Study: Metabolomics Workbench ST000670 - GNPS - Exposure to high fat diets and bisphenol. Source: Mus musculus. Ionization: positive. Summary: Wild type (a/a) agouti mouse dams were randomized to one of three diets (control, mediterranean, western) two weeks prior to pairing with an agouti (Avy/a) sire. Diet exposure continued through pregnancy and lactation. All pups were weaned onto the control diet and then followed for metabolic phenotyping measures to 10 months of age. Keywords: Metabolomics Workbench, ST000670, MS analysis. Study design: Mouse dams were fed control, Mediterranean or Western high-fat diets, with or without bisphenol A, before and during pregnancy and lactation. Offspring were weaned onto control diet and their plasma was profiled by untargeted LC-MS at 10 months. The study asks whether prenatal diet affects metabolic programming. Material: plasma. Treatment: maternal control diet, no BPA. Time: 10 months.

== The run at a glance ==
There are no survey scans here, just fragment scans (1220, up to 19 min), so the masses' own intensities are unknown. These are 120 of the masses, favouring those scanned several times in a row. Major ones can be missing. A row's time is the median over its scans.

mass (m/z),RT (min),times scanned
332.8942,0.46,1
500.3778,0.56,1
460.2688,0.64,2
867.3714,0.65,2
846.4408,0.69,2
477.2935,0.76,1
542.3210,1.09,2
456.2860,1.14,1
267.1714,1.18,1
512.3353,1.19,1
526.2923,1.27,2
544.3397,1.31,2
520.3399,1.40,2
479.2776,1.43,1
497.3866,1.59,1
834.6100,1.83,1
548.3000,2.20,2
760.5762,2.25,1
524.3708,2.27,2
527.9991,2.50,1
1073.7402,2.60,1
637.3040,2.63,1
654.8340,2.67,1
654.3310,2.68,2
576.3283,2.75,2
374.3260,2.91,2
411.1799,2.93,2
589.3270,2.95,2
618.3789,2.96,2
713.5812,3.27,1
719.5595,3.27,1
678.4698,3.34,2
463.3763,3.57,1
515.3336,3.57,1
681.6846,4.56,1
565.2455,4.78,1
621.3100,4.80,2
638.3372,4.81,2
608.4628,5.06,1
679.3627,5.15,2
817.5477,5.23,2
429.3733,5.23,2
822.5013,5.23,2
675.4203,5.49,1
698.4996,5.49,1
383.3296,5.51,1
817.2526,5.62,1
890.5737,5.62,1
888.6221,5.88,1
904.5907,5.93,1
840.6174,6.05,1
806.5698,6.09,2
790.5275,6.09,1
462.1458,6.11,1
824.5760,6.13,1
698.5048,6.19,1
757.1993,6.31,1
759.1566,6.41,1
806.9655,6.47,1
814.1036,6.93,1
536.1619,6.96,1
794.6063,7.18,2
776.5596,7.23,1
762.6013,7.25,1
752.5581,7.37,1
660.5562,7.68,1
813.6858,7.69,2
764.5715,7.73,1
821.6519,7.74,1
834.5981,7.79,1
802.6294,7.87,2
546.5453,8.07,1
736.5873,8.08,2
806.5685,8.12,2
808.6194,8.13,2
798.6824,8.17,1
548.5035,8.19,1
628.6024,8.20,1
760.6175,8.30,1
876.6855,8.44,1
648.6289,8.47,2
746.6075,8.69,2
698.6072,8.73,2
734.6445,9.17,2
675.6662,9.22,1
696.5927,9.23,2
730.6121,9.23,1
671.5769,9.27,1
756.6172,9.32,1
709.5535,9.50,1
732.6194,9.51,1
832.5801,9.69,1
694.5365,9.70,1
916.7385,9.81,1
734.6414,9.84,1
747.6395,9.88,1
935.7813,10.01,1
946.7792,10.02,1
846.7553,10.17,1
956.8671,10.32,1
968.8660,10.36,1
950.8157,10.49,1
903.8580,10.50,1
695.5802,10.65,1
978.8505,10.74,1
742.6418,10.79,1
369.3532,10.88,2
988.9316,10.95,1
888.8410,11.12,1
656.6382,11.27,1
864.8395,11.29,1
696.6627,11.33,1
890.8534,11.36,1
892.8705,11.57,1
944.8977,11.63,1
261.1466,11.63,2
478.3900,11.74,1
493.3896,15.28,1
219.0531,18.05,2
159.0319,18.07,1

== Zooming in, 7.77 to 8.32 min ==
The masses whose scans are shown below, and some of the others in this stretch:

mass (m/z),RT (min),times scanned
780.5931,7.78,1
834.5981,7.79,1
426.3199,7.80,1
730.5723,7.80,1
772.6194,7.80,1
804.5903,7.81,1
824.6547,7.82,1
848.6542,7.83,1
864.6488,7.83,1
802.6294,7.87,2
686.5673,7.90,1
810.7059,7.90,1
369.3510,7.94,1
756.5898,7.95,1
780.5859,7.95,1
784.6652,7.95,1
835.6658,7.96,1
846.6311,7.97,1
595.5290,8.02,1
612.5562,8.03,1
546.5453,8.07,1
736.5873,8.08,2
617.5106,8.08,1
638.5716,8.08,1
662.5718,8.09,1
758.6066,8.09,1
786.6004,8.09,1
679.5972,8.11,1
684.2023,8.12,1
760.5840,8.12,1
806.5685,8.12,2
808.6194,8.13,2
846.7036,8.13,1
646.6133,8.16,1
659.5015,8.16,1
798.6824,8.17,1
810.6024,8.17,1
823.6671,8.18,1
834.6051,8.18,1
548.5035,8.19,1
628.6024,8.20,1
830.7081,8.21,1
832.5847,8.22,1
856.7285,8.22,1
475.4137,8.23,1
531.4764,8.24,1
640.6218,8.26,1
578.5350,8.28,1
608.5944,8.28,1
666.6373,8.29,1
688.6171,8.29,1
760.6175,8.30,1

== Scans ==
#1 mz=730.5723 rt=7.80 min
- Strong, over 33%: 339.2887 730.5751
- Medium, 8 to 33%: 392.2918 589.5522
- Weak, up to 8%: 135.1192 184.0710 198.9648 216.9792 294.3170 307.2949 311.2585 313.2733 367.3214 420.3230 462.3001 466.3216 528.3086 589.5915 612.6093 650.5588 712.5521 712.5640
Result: Composition C41H81NO7P+; not identified further. Estimated probability 1.00. Class: Glycerophospholipids.
Annotated peaks: 294.3170 C20H40N+; 311.2585 C19H35O3+; 339.2887 C21H39O3+; 367.3214 C23H43O3+; 420.3230 C22H47NO4P+; 462.3001 C23H45NO6P+; 589.5522 C39H73O3+ loss of C2H8NO4P; 589.5915 C40H77O2+ loss of CH4NO5P; 730.5751 C41H81NO7P+ precursor

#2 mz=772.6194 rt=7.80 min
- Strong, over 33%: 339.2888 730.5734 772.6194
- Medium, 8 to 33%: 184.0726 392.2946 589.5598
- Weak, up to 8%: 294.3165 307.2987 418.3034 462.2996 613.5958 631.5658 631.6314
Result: Likely formula C44H86NO7P ([M+H]+, ion C44H87NO7P+). Estimated probability 0.90. Class: Glycerophospholipids.
Annotated peaks: 184.0726 C5H15NO4P+; 339.2888 C21H39O3+; 462.2996 C23H45NO6P+; 631.5658 C41H75O4+; 730.5734 C41H81NO7P+ loss of C3H6; 772.6194 C44H87NO7P+ precursor

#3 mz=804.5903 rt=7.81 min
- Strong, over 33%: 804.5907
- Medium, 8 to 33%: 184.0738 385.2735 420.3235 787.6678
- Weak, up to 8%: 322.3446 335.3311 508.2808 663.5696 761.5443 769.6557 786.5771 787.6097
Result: Composition C47H83NO7P+; not identified further. Estimated probability 0.94. Class: Glycerophospholipids.
Annotated peaks: 184.0738 C5H15NO4P+; 335.3311 C23H43O+; 508.2808 C27H43NO6P+; 761.5443 C45H78O7P+ loss of C2H5N; 804.5907 C47H83NO7P+ precursor

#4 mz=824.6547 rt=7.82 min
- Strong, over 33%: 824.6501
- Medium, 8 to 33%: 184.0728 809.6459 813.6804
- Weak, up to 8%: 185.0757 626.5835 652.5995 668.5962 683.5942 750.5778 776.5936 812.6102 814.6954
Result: ether phosphatidylcholine; PC O-40:4; C48H90NO7P; [M+H]+. Sum composition; the individual chains are not resolved.
Annotated peaks: 184.0728 C5H15NO4P+; 668.5962 C44H78NO3+; 750.5778 C44H81NO6P+ loss of C4H10O; 776.5936 C46H83NO6P+; 824.6501 C48H91NO7P+ precursor

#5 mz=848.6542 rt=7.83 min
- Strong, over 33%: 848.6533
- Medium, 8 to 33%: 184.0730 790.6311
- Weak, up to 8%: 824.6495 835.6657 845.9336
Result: Level 3: PC O-42:6 | C50H90NO7P | [M+H]+.
Annotated peaks: 184.0730 C5H15NO4P+; 848.6533 C50H91NO7P+ precursor

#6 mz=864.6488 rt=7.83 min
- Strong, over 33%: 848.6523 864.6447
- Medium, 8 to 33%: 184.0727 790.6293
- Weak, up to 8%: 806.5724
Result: Composition C50H91NO8P+; not identified further.

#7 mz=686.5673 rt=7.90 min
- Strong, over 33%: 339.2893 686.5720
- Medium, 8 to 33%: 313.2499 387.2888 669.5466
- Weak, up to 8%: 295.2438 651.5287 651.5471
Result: Ion formula probably C43H76NO5+.
Annotated peaks: 295.2438 C22H31+; 339.2893 C21H39O3+; 387.2888 C25H39O3+; 669.5466 C43H73O5+ loss of NH3; 686.5720 C43H76NO5+ precursor

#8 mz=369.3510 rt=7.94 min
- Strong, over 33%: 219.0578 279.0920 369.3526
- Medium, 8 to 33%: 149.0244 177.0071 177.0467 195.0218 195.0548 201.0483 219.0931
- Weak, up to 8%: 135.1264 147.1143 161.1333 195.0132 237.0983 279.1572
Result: Ion formula probably C27H45+. This scan alone may not settle the call. Some main peaks are unassigned, so the spectrum may be mixed.

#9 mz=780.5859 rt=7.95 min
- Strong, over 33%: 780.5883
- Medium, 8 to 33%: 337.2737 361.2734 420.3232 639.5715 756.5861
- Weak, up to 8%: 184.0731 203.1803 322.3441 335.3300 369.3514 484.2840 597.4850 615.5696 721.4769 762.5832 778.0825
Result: Composition C45H83NO7P+; not identified further. Estimated probability 0.99. Class: Glycerophospholipids.
Annotated peaks: 184.0731 C5H15NO4P+; 337.2737 C21H37O3+; 361.2734 C23H37O3+; 369.3514 C27H45+; 484.2840 C25H43NO6P+; 615.5696 C41H75O3+ loss of C4H8NO4P; 639.5715 C43H75O3+ loss of C2H8NO4P; 762.5832 C45H81NO6P+ loss of H2O; 780.5883 C45H83NO7P+ precursor

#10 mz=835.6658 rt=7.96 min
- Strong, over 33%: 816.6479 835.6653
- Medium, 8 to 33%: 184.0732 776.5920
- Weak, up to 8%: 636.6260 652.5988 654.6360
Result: Likely the lipid SM 42:2;O2 (C47H93N2O6P, [M+Na]+). Estimated probability 0.86.
Annotated peaks: 776.5920 C44H84NNaO6P+ loss of C3H9N; 835.6653 C47H93N2NaO6P+ precursor

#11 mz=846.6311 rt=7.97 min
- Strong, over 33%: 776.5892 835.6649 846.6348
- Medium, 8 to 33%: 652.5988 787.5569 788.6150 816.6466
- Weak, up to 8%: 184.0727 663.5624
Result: Ion formula probably C48H90NNaO7P+.

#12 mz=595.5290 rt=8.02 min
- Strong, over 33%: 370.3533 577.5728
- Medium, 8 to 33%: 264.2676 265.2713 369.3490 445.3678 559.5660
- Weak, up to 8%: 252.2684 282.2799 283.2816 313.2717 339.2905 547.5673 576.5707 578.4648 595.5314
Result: Ion formula probably C37H71O5+. Some main peaks are unassigned, so the spectrum may be mixed.

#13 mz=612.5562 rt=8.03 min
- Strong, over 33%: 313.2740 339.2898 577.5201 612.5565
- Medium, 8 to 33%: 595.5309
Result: DG 16:0_18:1, C37H70O5, [M+NH4]+; diacylglycerol by its class-specific fragments.
Annotated peaks: 313.2740 C19H37O3+; 339.2898 C21H39O3+; 577.5201 C37H69O4+ loss of H2O + NH3; 595.5309 C37H71O5+ loss of NH3; 612.5565 C37H74NO5+ precursor

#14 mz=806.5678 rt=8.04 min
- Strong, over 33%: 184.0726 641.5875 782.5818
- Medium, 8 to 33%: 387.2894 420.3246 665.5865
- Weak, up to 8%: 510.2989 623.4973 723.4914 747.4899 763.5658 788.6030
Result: Ion formula probably C46H81NO8P+. Estimated probability 0.76. Class: Glycerophospholipids.
Annotated peaks: 184.0726 C5H15NO4P+; 387.2894 C25H39O3+; 641.5875 C43H77O3+ loss of C3H4NO5P; 665.5865 C45H77O3+ loss of CH4NO5P

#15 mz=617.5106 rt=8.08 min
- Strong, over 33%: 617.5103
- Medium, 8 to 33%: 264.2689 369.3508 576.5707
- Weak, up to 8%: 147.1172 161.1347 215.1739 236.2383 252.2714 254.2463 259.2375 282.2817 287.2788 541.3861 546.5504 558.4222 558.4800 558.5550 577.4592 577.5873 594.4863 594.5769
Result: Elutes with scan 13, and the two masses fit one molecule, C37H70O5, as [M+NH4]+ there and [M+Na]+ here. So this ion is probably C37H70NaO5+.

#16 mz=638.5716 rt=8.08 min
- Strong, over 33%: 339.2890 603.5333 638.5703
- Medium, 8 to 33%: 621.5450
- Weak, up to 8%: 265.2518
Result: Likely formula C39H72O5 ([M+NH4]+, ion C39H76NO5+). Estimated probability 1.00. Class: Glycerolipids.
Annotated peaks: 339.2890 C21H39O3+; 603.5333 C39H71O4+ loss of H2O + NH3; 621.5450 C39H73O5+ loss of NH3; 638.5703 C39H76NO5+ precursor

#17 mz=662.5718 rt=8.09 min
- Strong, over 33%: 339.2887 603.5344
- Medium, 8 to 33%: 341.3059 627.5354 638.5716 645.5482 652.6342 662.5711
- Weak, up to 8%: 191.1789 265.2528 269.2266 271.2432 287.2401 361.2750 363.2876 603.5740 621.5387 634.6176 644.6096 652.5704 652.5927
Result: DG 38:4, C41H72O5, [M+NH4]+; diacylglycerol by its class-specific fragments.
Annotated peaks: 339.2887 C21H39O3+; 341.3059 C21H41O3+; 361.2750 C23H37O3+; 363.2876 C23H39O3+; 603.5344 C39H71O4+ loss of C2H5NO; 627.5354 C41H71O4+ loss of H2O + NH3; 645.5482 C41H73O5+ loss of NH3; 662.5711 C41H76NO5+ precursor

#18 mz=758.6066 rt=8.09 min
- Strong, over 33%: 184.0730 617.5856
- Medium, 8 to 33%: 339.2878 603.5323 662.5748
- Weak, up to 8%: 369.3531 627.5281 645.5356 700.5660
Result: Ion formula probably C43H85NO7P+. Estimated probability 0.83.
Annotated peaks: 184.0730 C5H15NO4P+; 339.2878 C21H39O3+; 603.5323 C39H71O4+; 617.5856 C41H77O3+ loss of C2H8NO4P

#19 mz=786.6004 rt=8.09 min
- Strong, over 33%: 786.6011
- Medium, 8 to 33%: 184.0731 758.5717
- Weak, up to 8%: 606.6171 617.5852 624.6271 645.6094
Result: [M+H]+ of PC 36:2, C44H84NO8P (rule-based lipid annotation). Only the total of carbons and double bonds is known.
Annotated peaks: 184.0731 C5H15NO4P+; 617.5852 C41H77O3+ loss of C3H8NO5P; 624.6271 C40H82NO3+ loss of C4H3O5P; 758.5717 C42H81NO8P+ loss of C2H4; 786.6011 C44H85NO8P+ precursor

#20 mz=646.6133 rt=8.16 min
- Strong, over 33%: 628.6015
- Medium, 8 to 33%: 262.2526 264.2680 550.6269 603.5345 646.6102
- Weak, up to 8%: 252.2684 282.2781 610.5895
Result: Composition C42H80NO3+; not identified further. Estimated probability 0.99. Class: Sphingolipids.
Annotated peaks: 262.2526 C18H32N+; 264.2680 C18H34N+; 610.5895 C42H76NO+ loss of 2 H2O; 628.6015 C42H78NO2+ loss of H2O; 646.6102 C42H80NO3+ precursor

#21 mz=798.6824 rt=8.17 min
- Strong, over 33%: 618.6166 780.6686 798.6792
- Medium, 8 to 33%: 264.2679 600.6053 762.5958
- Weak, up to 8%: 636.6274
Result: Composition C47H92NO8+; not identified further. Estimated probability 1.00. Class: Sphingolipids.
Annotated peaks: 264.2679 C18H34N+; 600.6053 C41H78NO+ loss of C6H14O7; 618.6166 C41H80NO2+ loss of C6H12O6; 636.6274 C41H82NO3+ loss of C6H10O5; 780.6686 C47H90NO7+ loss of H2O; 798.6792 C47H92NO8+ precursor

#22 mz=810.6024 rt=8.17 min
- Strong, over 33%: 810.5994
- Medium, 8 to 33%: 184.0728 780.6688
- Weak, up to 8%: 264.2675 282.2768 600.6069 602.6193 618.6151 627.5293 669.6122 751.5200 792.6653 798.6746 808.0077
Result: Likely formula C46H84NO8P ([M+H]+, ion C46H85NO8P+). Estimated probability 0.94. Class: Glycerophospholipids.
Annotated peaks: 184.0728 C5H15NO4P+; 264.2675 C18H34N+; 600.6069 C41H78NO+; 602.6193 C41H80NO+; 618.6151 C41H80NO2+ loss of C5H5O6P; 810.5994 C46H85NO8P+ precursor

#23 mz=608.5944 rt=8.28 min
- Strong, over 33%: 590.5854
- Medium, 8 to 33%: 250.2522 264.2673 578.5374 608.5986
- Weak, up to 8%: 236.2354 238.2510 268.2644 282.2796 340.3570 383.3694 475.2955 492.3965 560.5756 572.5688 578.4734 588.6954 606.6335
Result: Likely formula C39H77NO3 ([M+H]+, ion C39H78NO3+). Estimated probability 0.98. Class: Sphingolipids.
Annotated peaks: 250.2522 C17H32N+; 264.2673 C18H34N+; 268.2644 C17H34NO+; 590.5854 C39H76NO2+ loss of H2O; 608.5986 C39H78NO3+ precursor

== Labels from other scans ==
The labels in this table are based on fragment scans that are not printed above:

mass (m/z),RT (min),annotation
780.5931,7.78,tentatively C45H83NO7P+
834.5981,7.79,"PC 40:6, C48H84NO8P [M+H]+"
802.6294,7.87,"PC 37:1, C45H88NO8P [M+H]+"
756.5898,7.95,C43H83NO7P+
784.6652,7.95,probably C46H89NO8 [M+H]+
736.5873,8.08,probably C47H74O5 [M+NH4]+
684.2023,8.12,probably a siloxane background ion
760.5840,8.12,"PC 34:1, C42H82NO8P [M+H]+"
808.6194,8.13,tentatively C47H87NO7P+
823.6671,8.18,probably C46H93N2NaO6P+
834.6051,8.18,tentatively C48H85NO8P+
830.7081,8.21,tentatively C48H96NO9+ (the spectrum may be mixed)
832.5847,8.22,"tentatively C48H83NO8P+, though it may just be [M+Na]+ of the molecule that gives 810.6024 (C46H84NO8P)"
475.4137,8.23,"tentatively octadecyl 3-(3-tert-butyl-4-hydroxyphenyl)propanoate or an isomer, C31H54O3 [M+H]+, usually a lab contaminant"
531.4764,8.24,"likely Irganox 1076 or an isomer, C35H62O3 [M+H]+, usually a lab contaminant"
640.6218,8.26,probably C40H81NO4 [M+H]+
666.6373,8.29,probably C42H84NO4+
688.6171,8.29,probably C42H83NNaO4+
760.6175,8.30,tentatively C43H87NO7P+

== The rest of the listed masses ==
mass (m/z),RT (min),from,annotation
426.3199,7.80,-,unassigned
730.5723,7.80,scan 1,C41H81NO7P+
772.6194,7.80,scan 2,probably C44H86NO7P [M+H]+
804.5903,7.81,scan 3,C47H83NO7P+
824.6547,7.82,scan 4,"PC O-40:4, C48H90NO7P [M+H]+"
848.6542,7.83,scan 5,"PC O-42:6, C50H90NO7P [M+H]+"
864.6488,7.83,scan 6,probably C50H91NO8P+
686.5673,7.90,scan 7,tentatively C43H76NO5+
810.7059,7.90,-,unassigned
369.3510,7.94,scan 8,tentatively C27H45+ (the spectrum may be mixed)
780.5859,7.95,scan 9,C45H83NO7P+
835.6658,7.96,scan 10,"likely SM 42:2;O2, C47H93N2O6P [M+Na]+"
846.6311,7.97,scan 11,tentatively C48H90NNaO7P+
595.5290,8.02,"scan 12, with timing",probably [M+H]+ of the molecule that gives 612.5562 (DG 16:0_18:1)
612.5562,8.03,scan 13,"DG 16:0_18:1, C37H70O5 [M+NH4]+"
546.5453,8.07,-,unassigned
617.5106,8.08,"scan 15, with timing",probably [M+Na]+ of the molecule that gives 612.5562 (DG 16:0_18:1)
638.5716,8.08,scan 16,probably C39H72O5 [M+NH4]+
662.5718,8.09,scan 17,"DG 38:4, C41H72O5 [M+NH4]+"
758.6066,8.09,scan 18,tentatively C43H85NO7P+
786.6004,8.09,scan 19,"PC 36:2, C44H84NO8P [M+H]+"
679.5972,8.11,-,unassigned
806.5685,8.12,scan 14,tentatively C46H81NO8P+
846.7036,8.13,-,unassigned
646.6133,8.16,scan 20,C42H80NO3+
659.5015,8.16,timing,probably [M+K]+ of the molecule that gives 638.5716 (C39H72O5)
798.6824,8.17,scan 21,C47H92NO8+
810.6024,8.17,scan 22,probably C46H84NO8P [M+H]+
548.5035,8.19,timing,"probably [M+NH4]+ of the molecule that gives 531.4764 (likely Irganox 1076 or an isomer), usually a lab contaminant"
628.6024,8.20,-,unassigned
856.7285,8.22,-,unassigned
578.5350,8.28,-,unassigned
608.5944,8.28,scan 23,probably C39H77NO3 [M+H]+

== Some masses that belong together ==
- At 8.03 min, 3 masses probably come from one molecule, DG 16:0_18:1 (C37H70O5): 612.5562 [M+NH4]+, 595.5290 [M+H]+ and 617.5106 [M+Na]+.
- At 8.08 min, 2 masses probably come from one molecule, C39H72O5: 638.5716 [M+NH4]+ and 659.5015 [M+K]+.
- At 8.24 min, 2 masses probably come from one molecule, likely Irganox 1076 or an isomer (C35H62O3), usually a lab contaminant: 531.4764 [M+H]+ and 548.5035 [M+NH4]+.